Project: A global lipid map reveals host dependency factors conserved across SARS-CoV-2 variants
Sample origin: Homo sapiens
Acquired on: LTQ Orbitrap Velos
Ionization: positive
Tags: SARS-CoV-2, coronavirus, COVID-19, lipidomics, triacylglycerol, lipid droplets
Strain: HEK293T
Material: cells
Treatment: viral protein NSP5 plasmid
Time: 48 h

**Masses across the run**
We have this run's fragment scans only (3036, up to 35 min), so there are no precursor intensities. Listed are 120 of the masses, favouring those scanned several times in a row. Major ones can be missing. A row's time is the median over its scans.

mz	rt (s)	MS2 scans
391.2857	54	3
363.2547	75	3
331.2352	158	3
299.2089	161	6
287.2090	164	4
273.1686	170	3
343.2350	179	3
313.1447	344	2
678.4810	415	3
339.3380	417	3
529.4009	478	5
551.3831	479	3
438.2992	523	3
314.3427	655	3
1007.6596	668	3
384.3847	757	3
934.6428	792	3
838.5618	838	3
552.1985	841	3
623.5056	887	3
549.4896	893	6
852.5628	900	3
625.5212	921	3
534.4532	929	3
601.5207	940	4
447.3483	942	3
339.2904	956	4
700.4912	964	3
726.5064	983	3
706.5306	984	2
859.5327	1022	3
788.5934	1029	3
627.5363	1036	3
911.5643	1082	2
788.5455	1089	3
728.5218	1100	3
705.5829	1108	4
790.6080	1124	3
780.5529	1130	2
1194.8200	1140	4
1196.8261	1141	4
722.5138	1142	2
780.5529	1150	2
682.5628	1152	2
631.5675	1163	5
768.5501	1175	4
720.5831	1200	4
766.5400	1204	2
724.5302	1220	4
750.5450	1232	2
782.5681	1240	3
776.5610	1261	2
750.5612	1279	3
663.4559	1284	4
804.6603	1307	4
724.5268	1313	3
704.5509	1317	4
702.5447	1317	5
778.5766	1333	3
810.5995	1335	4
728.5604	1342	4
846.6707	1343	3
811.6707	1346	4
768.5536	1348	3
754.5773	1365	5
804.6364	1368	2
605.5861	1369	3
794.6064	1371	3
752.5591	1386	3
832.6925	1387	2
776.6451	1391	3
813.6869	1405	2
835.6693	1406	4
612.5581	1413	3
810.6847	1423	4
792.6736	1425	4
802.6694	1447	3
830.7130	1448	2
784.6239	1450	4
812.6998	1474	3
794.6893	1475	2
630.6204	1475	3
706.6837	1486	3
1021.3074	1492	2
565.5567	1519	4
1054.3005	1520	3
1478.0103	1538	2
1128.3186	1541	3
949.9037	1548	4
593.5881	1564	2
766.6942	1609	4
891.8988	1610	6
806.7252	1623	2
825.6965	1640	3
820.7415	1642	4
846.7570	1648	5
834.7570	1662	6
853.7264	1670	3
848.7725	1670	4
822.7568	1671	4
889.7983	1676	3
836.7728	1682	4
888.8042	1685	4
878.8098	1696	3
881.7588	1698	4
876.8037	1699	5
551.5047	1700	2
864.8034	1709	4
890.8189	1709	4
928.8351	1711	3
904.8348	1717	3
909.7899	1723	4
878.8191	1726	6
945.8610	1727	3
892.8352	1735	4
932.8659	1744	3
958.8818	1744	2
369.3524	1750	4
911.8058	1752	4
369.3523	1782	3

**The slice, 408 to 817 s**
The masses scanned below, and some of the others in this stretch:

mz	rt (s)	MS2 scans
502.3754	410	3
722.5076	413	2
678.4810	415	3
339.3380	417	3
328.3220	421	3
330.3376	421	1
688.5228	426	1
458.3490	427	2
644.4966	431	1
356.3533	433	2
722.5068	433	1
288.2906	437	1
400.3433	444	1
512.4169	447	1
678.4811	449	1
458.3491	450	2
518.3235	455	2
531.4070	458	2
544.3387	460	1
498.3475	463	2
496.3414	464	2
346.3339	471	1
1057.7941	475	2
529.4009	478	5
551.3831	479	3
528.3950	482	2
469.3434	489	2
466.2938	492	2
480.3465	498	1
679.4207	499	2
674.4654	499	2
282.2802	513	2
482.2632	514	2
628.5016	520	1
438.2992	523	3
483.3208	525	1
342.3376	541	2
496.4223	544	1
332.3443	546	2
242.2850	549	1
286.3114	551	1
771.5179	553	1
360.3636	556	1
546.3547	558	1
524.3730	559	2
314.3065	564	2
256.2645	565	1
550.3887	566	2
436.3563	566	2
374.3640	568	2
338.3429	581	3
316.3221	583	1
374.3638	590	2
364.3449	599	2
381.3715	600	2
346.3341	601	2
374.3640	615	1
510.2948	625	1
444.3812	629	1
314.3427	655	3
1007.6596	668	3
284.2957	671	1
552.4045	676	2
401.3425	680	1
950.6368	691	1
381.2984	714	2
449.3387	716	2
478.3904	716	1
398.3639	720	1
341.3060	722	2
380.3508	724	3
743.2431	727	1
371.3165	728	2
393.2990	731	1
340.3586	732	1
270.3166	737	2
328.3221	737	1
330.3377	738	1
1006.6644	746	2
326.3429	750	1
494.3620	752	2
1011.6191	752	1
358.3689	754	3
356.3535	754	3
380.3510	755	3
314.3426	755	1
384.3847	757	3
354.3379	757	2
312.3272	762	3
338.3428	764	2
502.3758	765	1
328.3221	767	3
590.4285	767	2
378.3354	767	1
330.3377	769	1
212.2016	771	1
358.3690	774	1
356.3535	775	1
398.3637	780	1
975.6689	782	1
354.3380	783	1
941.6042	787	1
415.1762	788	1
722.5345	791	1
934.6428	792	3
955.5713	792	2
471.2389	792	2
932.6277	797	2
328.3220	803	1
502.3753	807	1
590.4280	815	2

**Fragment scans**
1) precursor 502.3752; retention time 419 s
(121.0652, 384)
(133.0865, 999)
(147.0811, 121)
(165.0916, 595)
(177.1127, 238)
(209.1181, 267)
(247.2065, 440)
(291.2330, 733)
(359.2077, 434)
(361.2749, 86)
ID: Tentatively CCCCCCCCCc1ccc(OCCOCCOCCOCCOCCOCCO)cc1 or a related isomer (C27H48O7, [M+NH4]+). (p = 0.52). Class: Benzene and substituted derivatives.
Structure candidates for C27H48O7 [M+NH4]+, most likely first:
  CCCCCCCCCc1ccc(OCCOCCOCCOCCOCCOCCO)cc1 0.37
  CCCCCCC(C)(C)c1ccc(OCCOCCOCCOCCOCCOCCO)cc1 0.29
  CCC(C)CCC(CC)c1ccc(OCCOCCOCCOCCOCCOCCO)cc1 0.04
  other 0.30
Annotated peaks:
  121.0652 C8H9O+
  147.0811 C10H11O+
  165.0916 C10H13O2+
  209.1181 C12H17O3+
  247.2065 C17H27O+
  359.2077 C18H31O7+

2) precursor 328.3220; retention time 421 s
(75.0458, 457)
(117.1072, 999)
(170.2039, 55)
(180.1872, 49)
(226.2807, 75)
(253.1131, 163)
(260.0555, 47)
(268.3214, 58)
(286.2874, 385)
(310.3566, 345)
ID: Ion formula C20H42NO2+; adduct and structure open. Some main peaks are unassigned, so the spectrum may be mixed.

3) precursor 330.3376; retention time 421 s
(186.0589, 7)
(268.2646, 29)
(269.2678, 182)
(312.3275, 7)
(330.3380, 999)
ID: Ion formula probably C20H44NO2+. A better scan would help confirm this.

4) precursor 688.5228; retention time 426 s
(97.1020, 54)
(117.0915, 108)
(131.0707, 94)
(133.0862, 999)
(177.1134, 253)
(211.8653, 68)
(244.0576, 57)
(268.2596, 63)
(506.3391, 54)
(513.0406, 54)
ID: Tentatively CCCCCCCOCCOCCOCCOCCOCCOCCOCCOCCOCCOCCOCCOCCCCC or a related isomer (C34H70O12, [M+NH4]+). (p = 0.52). Class: Organooxygen compounds. A better scan would help confirm this.
Annotated peaks:
  97.1020 C7H13+
  117.0915 C6H13O2+
  131.0707 C6H11O3+
  133.0862 C6H13O3+
  177.1134 C8H17O4+

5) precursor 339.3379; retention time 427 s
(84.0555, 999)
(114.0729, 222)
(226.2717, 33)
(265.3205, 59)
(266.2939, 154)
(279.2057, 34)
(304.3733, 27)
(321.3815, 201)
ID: Ion formula probably C21H43N2O+. A better scan would help confirm this.

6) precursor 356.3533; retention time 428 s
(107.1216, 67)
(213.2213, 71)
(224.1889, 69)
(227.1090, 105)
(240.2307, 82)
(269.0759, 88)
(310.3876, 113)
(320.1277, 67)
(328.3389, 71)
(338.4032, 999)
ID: Ion formula probably C22H46NO2+. Some main peaks are unassigned, so the spectrum may be mixed.

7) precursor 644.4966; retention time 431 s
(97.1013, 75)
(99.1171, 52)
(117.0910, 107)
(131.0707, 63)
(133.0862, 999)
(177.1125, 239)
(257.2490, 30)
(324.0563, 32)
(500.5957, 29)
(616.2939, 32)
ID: Tentatively CCCCCCCCCCCCOCCOCCOCCOCCOCCOCCOCCOCCOCCOCCO or a related isomer (C32H66O11, [M+NH4]+). (p = 0.68). Class: Organooxygen compounds.
Annotated peaks:
  97.1013 C7H13+
  99.1171 C7H15+
  117.0910 C6H13O2+
  131.0707 C6H11O3+
  133.0862 C6H13O3+
  177.1125 C8H17O4+

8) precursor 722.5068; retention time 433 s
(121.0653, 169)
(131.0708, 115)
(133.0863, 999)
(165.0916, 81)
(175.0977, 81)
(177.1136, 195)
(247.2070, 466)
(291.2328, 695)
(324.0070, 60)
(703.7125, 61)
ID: Tentatively CCCCCCCCCc1ccc(OCCOCCOCCOCCOCCOCCOCCOCCOCCOCCOCCO)cc1 or a related isomer (C37H68O12, [M+NH4]+). (p = 0.52). Class: Phenol ethers.
Structure candidates for C37H68O12 [M+NH4]+, most likely first:
  CCCCCCCCCc1ccc(OCCOCCOCCOCCOCCOCCOCCOCCOCCOCCOCCO)cc1 0.39
  CCCCCCC(C)(C)c1ccc(OCCOCCOCCOCCOCCOCCOCCOCCOCCOCCOCCO)cc1 0.05
  CCC(C)CCC(CC)c1ccc(OCCOCCOCCOCCOCCOCCOCCOCCOCCOCCOCCO)cc1 0.05
  CCCCCC(C)(CC)c1ccc(OCCOCCOCCOCCOCCOCCOCCOCCOCCOCCOCCO)cc1 0.04
  other 0.47
Annotated peaks:
  121.0653 C8H9O+
  131.0708 C6H11O3+
  133.0863 C6H13O3+
  165.0916 C10H13O2+
  175.0977 C8H15O4+
  177.1136 C8H17O4+
  247.2070 C17H27O+
  291.2328 C19H31O2+

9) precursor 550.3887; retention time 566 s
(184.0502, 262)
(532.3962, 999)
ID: Ion formula probably C28H57NO7P+. Some main peaks are unassigned, so the spectrum may be mixed.

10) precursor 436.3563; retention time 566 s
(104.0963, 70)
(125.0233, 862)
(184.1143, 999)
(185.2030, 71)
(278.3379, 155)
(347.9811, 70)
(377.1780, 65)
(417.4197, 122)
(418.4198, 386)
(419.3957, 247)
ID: Ion formula probably C23H51NO4P+. A better scan would help confirm this. Some main peaks are unassigned, so the spectrum may be mixed.

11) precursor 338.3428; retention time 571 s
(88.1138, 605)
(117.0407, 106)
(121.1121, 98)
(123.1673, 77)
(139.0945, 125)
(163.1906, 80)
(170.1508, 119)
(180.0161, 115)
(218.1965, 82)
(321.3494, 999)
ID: Ion formula C22H44NO+; adduct and structure open. A better scan would help confirm this. Some main peaks are unassigned, so the spectrum may be mixed.

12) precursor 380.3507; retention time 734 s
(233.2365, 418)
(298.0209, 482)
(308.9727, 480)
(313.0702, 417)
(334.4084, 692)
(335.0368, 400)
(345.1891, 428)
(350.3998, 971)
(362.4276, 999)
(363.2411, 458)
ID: Ion formula probably C22H47NNaO2+. This ion alone may not settle the call. Some main peaks are unassigned, so the spectrum may be mixed.

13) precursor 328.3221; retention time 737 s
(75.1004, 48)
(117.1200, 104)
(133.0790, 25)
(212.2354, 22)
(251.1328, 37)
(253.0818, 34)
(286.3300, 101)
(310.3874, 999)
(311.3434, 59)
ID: Ion formula C20H42NO2+; adduct and structure open. A better scan would help confirm this. Some main peaks are unassigned, so the spectrum may be mixed.

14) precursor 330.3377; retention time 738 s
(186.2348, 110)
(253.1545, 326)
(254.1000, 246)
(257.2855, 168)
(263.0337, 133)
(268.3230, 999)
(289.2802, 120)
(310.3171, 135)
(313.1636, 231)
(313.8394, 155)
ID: Ion formula probably C20H44NO2+. Some main peaks are unassigned, so the spectrum may be mixed.

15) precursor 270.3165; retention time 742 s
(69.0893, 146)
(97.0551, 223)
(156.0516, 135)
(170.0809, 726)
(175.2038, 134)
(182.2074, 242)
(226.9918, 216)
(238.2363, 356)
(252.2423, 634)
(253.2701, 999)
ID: Ion formula probably C18H40N+. Some main peaks are unassigned, so the spectrum may be mixed.

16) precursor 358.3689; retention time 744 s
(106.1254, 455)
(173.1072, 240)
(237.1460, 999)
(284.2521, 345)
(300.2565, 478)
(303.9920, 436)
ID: Ion formula probably C22H48NO2+.

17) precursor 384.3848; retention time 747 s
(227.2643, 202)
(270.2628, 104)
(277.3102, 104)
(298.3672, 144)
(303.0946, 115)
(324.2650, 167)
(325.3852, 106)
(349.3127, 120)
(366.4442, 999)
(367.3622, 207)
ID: Ion formula probably C24H50NO2+. Some main peaks are unassigned, so the spectrum may be mixed.

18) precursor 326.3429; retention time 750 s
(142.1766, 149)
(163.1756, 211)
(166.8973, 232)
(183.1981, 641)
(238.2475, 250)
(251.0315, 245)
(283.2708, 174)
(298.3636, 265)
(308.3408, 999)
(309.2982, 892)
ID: Ion formula probably C21H44NO+. A better scan would help confirm this. Some main peaks are unassigned, so the spectrum may be mixed.

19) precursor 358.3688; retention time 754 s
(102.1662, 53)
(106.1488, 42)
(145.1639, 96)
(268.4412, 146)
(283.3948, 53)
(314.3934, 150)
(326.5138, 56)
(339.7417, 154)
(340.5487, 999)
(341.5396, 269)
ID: Ion formula probably C22H48NO2+. A better scan would help confirm this.

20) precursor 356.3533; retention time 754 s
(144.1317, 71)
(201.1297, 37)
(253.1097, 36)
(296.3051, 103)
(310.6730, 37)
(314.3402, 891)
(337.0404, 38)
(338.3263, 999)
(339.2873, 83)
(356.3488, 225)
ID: Ion formula probably C22H46NO2+.

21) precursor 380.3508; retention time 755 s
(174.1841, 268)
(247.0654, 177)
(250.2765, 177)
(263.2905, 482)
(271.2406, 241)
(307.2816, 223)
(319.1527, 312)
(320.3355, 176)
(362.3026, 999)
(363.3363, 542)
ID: Ion formula probably C22H47NNaO2+. This ion alone may not settle the call. Some main peaks are unassigned, so the spectrum may be mixed.

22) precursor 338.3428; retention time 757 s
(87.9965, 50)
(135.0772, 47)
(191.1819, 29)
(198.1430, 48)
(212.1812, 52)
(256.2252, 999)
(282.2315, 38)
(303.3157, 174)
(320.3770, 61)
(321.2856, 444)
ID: Ion formula probably C22H44NO+. A better scan would help confirm this. Some main peaks are unassigned, so the spectrum may be mixed.

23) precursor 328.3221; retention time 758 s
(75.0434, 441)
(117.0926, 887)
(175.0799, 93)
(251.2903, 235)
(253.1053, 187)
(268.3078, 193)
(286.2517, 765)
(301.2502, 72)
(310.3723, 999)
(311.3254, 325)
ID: Ion formula probably C20H42NO2+. Some main peaks are unassigned, so the spectrum may be mixed.

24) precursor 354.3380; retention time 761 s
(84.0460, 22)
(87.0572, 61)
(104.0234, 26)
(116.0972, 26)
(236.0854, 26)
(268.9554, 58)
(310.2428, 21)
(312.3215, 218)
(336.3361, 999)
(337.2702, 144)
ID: Ion formula probably C22H44NO2+. A better scan would help confirm this. Some main peaks are unassigned, so the spectrum may be mixed.

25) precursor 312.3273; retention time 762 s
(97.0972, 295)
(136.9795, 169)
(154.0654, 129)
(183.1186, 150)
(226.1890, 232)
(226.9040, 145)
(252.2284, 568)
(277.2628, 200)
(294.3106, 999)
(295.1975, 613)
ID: Ion formula probably C20H42NO+. A better scan would help confirm this. Some main peaks are unassigned, so the spectrum may be mixed.

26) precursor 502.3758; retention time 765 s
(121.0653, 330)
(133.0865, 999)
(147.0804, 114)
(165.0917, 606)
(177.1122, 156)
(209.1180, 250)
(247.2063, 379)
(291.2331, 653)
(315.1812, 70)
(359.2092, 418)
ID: Tentatively CCCCCCCCCc1ccc(OCCOCCOCCOCCOCCOCCO)cc1 or a related isomer (C27H48O7, [M+NH4]+). (p = 0.51). Class: Benzene and substituted derivatives.
Structure candidates for C27H48O7 [M+NH4]+, most likely first:
  CCCCCCCCCc1ccc(OCCOCCOCCOCCOCCOCCO)cc1 0.37
  CCCCCCC(C)(C)c1ccc(OCCOCCOCCOCCOCCOCCO)cc1 0.29
  CCC(C)CCC(CC)c1ccc(OCCOCCOCCOCCOCCOCCO)cc1 0.04
  other 0.30
Annotated peaks:
  121.0653 C8H9O+
  147.0804 C10H11O+
  165.0917 C10H13O2+
  209.1180 C12H17O3+
  247.2063 C17H27O+
  315.1812 C16H27O6+

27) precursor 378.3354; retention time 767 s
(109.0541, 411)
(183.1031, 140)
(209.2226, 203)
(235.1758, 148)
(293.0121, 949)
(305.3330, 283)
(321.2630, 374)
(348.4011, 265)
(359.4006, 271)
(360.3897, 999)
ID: Ion formula C22H45NNaO2+; adduct and structure open. This ion alone may not settle the call. Some main peaks are unassigned, so the spectrum may be mixed.

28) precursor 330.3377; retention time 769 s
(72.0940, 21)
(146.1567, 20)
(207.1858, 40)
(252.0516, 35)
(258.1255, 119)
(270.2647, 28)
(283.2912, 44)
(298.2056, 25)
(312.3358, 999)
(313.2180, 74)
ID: Ion formula probably C20H44NO2+. Some main peaks are unassigned, so the spectrum may be mixed.

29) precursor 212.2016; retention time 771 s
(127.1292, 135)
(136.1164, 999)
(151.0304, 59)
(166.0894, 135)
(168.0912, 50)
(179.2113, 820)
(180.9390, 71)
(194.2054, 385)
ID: Ion formula probably C13H26NO+. Some main peaks are unassigned, so the spectrum may be mixed.

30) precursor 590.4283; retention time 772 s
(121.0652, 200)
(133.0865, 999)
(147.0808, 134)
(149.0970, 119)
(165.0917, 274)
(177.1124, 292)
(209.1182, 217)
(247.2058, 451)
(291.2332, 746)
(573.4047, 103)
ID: Tentatively CCCCCCCCCc1ccc(OCCOCCOCCOCCOCCOCCOCCOCCO)cc1 or a related isomer (C31H56O9, [M+NH4]+). (p = 0.52).
Structure candidates for C31H56O9 [M+NH4]+, most likely first:
  CCCCCCCCCc1ccc(OCCOCCOCCOCCOCCOCCOCCOCCO)cc1 0.33
  CCC(C)CCC(CC)c1ccc(OCCOCCOCCOCCOCCOCCOCCOCCO)cc1 0.04
  CCCCCCC(C)(C)c1ccc(OCCOCCOCCOCCOCCOCCOCCOCCO)cc1 0.04
  CCCCC(CCCC)c1ccc(OCCOCCOCCOCCOCCOCCOCCOCCO)cc1 0.03
  other 0.56
Annotated peaks:
  121.0652 C8H9O+
  147.0808 C10H11O+
  149.0970 C10H13O+
  165.0917 C10H13O2+
  209.1182 C12H17O3+
  247.2058 C17H27O+
  291.2332 C19H31O2+

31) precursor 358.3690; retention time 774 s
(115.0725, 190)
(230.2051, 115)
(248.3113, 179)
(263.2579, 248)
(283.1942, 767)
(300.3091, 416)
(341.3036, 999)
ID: Ion formula probably C22H48NO2+.

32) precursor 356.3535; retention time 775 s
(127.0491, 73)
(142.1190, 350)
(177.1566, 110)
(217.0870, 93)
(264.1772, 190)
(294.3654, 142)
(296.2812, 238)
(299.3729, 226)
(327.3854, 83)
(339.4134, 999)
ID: Ion formula probably C22H46NO2+.

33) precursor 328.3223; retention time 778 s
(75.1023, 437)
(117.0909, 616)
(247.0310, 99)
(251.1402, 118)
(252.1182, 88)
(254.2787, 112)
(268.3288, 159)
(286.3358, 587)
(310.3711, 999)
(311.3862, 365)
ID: Ion formula probably C20H42NO2+. Some main peaks are unassigned, so the spectrum may be mixed.

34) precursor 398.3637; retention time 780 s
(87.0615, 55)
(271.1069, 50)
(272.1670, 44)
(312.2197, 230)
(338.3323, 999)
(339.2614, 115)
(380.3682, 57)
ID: Ion formula C24H48NO3+; adduct and structure open. A better scan would help confirm this. Some main peaks are unassigned, so the spectrum may be mixed.

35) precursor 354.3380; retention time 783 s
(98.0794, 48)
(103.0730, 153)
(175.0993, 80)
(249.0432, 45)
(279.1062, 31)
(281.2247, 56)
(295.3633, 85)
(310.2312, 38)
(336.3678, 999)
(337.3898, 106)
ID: Ion formula probably C22H44NO2+. A better scan would help confirm this. Some main peaks are unassigned, so the spectrum may be mixed.

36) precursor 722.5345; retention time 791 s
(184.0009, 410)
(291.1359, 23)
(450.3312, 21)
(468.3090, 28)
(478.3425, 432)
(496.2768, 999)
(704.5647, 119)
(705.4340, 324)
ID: Ion formula probably C38H77NO9P+. A better scan would help confirm this.

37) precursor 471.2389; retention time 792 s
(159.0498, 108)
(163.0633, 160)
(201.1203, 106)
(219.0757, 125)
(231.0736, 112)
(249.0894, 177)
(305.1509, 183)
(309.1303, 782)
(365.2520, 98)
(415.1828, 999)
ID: Ion formula C27H35O7+; adduct and structure open. A better scan would help confirm this. Some main peaks are unassigned, so the spectrum may be mixed.

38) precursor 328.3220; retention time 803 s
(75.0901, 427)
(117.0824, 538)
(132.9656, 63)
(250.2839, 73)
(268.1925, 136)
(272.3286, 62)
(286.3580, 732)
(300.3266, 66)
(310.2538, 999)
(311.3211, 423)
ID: Ion formula probably C20H42NO2+. Some main peaks are unassigned, so the spectrum may be mixed.

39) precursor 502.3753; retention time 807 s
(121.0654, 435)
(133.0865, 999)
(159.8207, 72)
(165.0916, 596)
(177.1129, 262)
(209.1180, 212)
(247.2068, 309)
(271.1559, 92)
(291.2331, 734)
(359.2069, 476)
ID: Tentatively CCCCCCCCCc1ccc(OCCOCCOCCOCCOCCOCCO)cc1 or a related isomer (C27H48O7, [M+NH4]+). (p = 0.51). Class: Benzene and substituted derivatives.
Structure candidates for C27H48O7 [M+NH4]+, most likely first:
  CCCCCCCCCc1ccc(OCCOCCOCCOCCOCCOCCO)cc1 0.37
  CCCCCCC(C)(C)c1ccc(OCCOCCOCCOCCOCCOCCO)cc1 0.29
  CCC(C)CCC(CC)c1ccc(OCCOCCOCCOCCOCCOCCO)cc1 0.04
  other 0.30
Annotated peaks:
  121.0654 C8H9O+
  165.0916 C10H13O2+
  209.1180 C12H17O3+
  247.2068 C17H27O+
  359.2069 C18H31O7+

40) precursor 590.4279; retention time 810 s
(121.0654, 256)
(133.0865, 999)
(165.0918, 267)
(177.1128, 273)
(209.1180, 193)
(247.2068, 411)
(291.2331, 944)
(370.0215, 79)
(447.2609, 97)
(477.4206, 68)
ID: Tentatively CCCCCCCCCc1ccc(OCCOCCOCCOCCOCCOCCOCCOCCO)cc1 or a related isomer (C31H56O9, [M+NH4]+). (p = 0.52).
Structure candidates for C31H56O9 [M+NH4]+, most likely first:
  CCCCCCCCCc1ccc(OCCOCCOCCOCCOCCOCCOCCOCCO)cc1 0.33
  CCC(C)CCC(CC)c1ccc(OCCOCCOCCOCCOCCOCCOCCOCCO)cc1 0.04
  CCCCCCC(C)(C)c1ccc(OCCOCCOCCOCCOCCOCCOCCOCCO)cc1 0.04
  CCCCC(CCCC)c1ccc(OCCOCCOCCOCCOCCOCCOCCOCCO)cc1 0.03
  other 0.56
Annotated peaks:
  121.0654 C8H9O+
  165.0918 C10H13O2+
  209.1180 C12H17O3+
  247.2068 C17H27O+
  291.2331 C19H31O2+
  447.2609 C22H39O9+

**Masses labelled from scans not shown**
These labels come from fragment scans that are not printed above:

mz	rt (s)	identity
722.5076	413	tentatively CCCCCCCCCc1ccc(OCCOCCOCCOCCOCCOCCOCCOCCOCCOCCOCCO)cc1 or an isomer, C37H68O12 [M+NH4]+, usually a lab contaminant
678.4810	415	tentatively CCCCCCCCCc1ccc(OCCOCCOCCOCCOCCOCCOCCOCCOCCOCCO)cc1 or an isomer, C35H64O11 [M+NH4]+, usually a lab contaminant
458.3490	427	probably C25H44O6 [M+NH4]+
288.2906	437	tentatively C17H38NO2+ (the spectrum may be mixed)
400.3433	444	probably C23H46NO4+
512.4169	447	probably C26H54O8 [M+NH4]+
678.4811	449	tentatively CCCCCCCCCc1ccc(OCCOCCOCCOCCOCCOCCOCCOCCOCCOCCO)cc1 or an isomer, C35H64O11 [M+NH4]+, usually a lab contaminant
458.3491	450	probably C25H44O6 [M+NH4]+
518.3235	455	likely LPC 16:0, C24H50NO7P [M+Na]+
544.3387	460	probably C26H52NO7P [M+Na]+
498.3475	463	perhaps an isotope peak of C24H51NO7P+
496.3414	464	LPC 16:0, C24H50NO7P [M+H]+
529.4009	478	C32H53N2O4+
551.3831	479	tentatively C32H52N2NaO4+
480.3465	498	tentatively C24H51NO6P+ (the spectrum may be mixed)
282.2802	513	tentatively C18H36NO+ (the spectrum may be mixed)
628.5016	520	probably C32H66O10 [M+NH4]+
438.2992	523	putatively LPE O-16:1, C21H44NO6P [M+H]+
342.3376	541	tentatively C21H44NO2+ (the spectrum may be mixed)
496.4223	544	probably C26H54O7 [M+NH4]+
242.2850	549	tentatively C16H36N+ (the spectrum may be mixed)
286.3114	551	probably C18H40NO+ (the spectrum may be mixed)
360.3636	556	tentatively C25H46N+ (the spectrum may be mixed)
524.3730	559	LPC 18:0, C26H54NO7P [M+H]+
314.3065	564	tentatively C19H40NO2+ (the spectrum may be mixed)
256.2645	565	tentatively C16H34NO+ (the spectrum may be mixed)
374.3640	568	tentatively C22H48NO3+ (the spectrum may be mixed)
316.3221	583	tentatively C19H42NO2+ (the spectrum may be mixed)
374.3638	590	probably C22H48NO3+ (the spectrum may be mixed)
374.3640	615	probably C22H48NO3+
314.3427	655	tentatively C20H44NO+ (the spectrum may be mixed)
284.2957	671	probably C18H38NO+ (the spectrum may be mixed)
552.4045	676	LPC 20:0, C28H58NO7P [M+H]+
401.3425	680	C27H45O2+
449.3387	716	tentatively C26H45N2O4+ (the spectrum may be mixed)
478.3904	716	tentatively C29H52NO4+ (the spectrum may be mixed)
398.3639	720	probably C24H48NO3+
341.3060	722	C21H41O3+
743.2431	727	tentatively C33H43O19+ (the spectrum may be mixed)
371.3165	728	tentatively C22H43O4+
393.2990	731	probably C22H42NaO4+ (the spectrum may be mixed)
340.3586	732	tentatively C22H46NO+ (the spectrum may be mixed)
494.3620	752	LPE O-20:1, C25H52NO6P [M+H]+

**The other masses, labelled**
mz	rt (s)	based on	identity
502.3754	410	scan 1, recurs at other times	tentatively CCCCCCCCCc1ccc(OCCOCCOCCOCCOCCOCCO)cc1 or an isomer, C27H48O7 [M+NH4]+, usually a lab contaminant (perhaps background, or a peak's tail)
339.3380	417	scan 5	tentatively C21H43N2O+
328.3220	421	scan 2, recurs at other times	probably C20H42NO2+ (the spectrum may be mixed) (perhaps background, or a peak's tail)
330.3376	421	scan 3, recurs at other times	tentatively C20H44NO2+ (perhaps background, or a peak's tail)
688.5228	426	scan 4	tentatively CCCCCCCOCCOCCOCCOCCOCCOCCOCCOCCOCCOCCOCCOCCCCC or an isomer, C34H70O12 [M+NH4]+, usually a lab contaminant
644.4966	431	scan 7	tentatively CCCCCCCCCCCCOCCOCCOCCOCCOCCOCCOCCOCCOCCOCCO or an isomer, C32H66O11 [M+NH4]+, usually a lab contaminant
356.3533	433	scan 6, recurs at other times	tentatively C22H46NO2+ (the spectrum may be mixed) (perhaps background, or a peak's tail)
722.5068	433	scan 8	tentatively CCCCCCCCCc1ccc(OCCOCCOCCOCCOCCOCCOCCOCCOCCOCCOCCO)cc1 or an isomer, C37H68O12 [M+NH4]+, usually a lab contaminant
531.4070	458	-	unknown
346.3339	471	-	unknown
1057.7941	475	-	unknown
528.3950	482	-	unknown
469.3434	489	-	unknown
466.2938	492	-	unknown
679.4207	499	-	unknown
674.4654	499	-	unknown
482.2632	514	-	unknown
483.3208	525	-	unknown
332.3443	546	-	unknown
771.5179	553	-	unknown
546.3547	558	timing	probably [M+Na]+ of the molecule that gives 524.3730 (LPC 18:0)
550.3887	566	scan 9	tentatively C28H57NO7P+ (the spectrum may be mixed)
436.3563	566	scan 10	tentatively C23H51NO4P+ (the spectrum may be mixed)
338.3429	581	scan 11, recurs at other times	probably C22H44NO+ (the spectrum may be mixed) (perhaps background, or a peak's tail)
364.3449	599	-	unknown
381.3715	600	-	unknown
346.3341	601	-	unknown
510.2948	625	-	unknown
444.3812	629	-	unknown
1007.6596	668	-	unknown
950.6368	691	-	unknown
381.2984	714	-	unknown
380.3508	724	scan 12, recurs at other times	tentatively C22H47NNaO2+ (the spectrum may be mixed) (perhaps background, or a peak's tail)
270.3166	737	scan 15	tentatively C18H40N+ (the spectrum may be mixed)
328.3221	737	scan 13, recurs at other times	probably C20H42NO2+ (the spectrum may be mixed) (perhaps background, or a peak's tail)
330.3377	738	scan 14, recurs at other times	tentatively C20H44NO2+ (the spectrum may be mixed) (perhaps background, or a peak's tail)
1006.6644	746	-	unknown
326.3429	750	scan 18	tentatively C21H44NO+ (the spectrum may be mixed)
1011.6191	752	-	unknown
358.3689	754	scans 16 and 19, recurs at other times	tentatively C22H48NO2+ (perhaps background, or a peak's tail)
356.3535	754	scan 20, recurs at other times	tentatively C22H46NO2+ (perhaps background, or a peak's tail)
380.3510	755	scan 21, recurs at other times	tentatively C22H47NNaO2+ (the spectrum may be mixed) (perhaps background, or a peak's tail)
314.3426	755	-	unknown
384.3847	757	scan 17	tentatively C24H50NO2+ (the spectrum may be mixed)
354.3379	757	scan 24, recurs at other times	tentatively C22H44NO2+ (the spectrum may be mixed) (perhaps background, or a peak's tail)
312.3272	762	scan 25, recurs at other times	tentatively C20H42NO+ (the spectrum may be mixed) (perhaps background, or a peak's tail)
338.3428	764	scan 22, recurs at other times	tentatively C22H44NO+ (the spectrum may be mixed) (perhaps background, or a peak's tail)
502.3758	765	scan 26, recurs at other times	tentatively CCCCCCCCCc1ccc(OCCOCCOCCOCCOCCOCCO)cc1 or an isomer, C27H48O7 [M+NH4]+, usually a lab contaminant (perhaps background, or a peak's tail)
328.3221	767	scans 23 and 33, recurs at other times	tentatively C20H42NO2+ (the spectrum may be mixed) (perhaps background, or a peak's tail)
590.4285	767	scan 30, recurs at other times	tentatively CCCCCCCCCc1ccc(OCCOCCOCCOCCOCCOCCOCCOCCO)cc1 or an isomer, C31H56O9 [M+NH4]+, usually a lab contaminant (perhaps background, or a peak's tail)
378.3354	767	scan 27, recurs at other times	probably C22H45NNaO2+ (the spectrum may be mixed) (perhaps background, or a peak's tail)
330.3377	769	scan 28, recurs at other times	tentatively C20H44NO2+ (the spectrum may be mixed) (perhaps background, or a peak's tail)
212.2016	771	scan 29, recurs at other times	tentatively C13H26NO+ (the spectrum may be mixed) (perhaps background, or a peak's tail)
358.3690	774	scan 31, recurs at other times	tentatively C22H48NO2+ (perhaps background, or a peak's tail)
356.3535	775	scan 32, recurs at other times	tentatively C22H46NO2+ (perhaps background, or a peak's tail)
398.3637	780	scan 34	probably C24H48NO3+ (the spectrum may be mixed)
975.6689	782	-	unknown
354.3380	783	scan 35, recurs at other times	tentatively C22H44NO2+ (the spectrum may be mixed) (perhaps background, or a peak's tail)
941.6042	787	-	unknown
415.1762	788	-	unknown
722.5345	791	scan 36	tentatively C38H77NO9P+
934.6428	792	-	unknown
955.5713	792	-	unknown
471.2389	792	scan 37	probably C27H35O7+ (the spectrum may be mixed)
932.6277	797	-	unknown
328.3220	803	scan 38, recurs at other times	tentatively C20H42NO2+ (the spectrum may be mixed) (perhaps background, or a peak's tail)
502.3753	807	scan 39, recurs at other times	tentatively CCCCCCCCCc1ccc(OCCOCCOCCOCCOCCOCCO)cc1 or an isomer, C27H48O7 [M+NH4]+, usually a lab contaminant (perhaps background, or a peak's tail)
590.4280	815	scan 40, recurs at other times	tentatively CCCCCCCCCc1ccc(OCCOCCOCCOCCOCCOCCOCCOCCO)cc1 or an isomer, C31H56O9 [M+NH4]+, usually a lab contaminant (perhaps background, or a peak's tail)

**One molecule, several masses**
- At 559 s, 2 masses probably come from one molecule, LPC 18:0 (C26H54NO7P): 524.3730 [M+H]+ and 546.3547 [M+Na]+.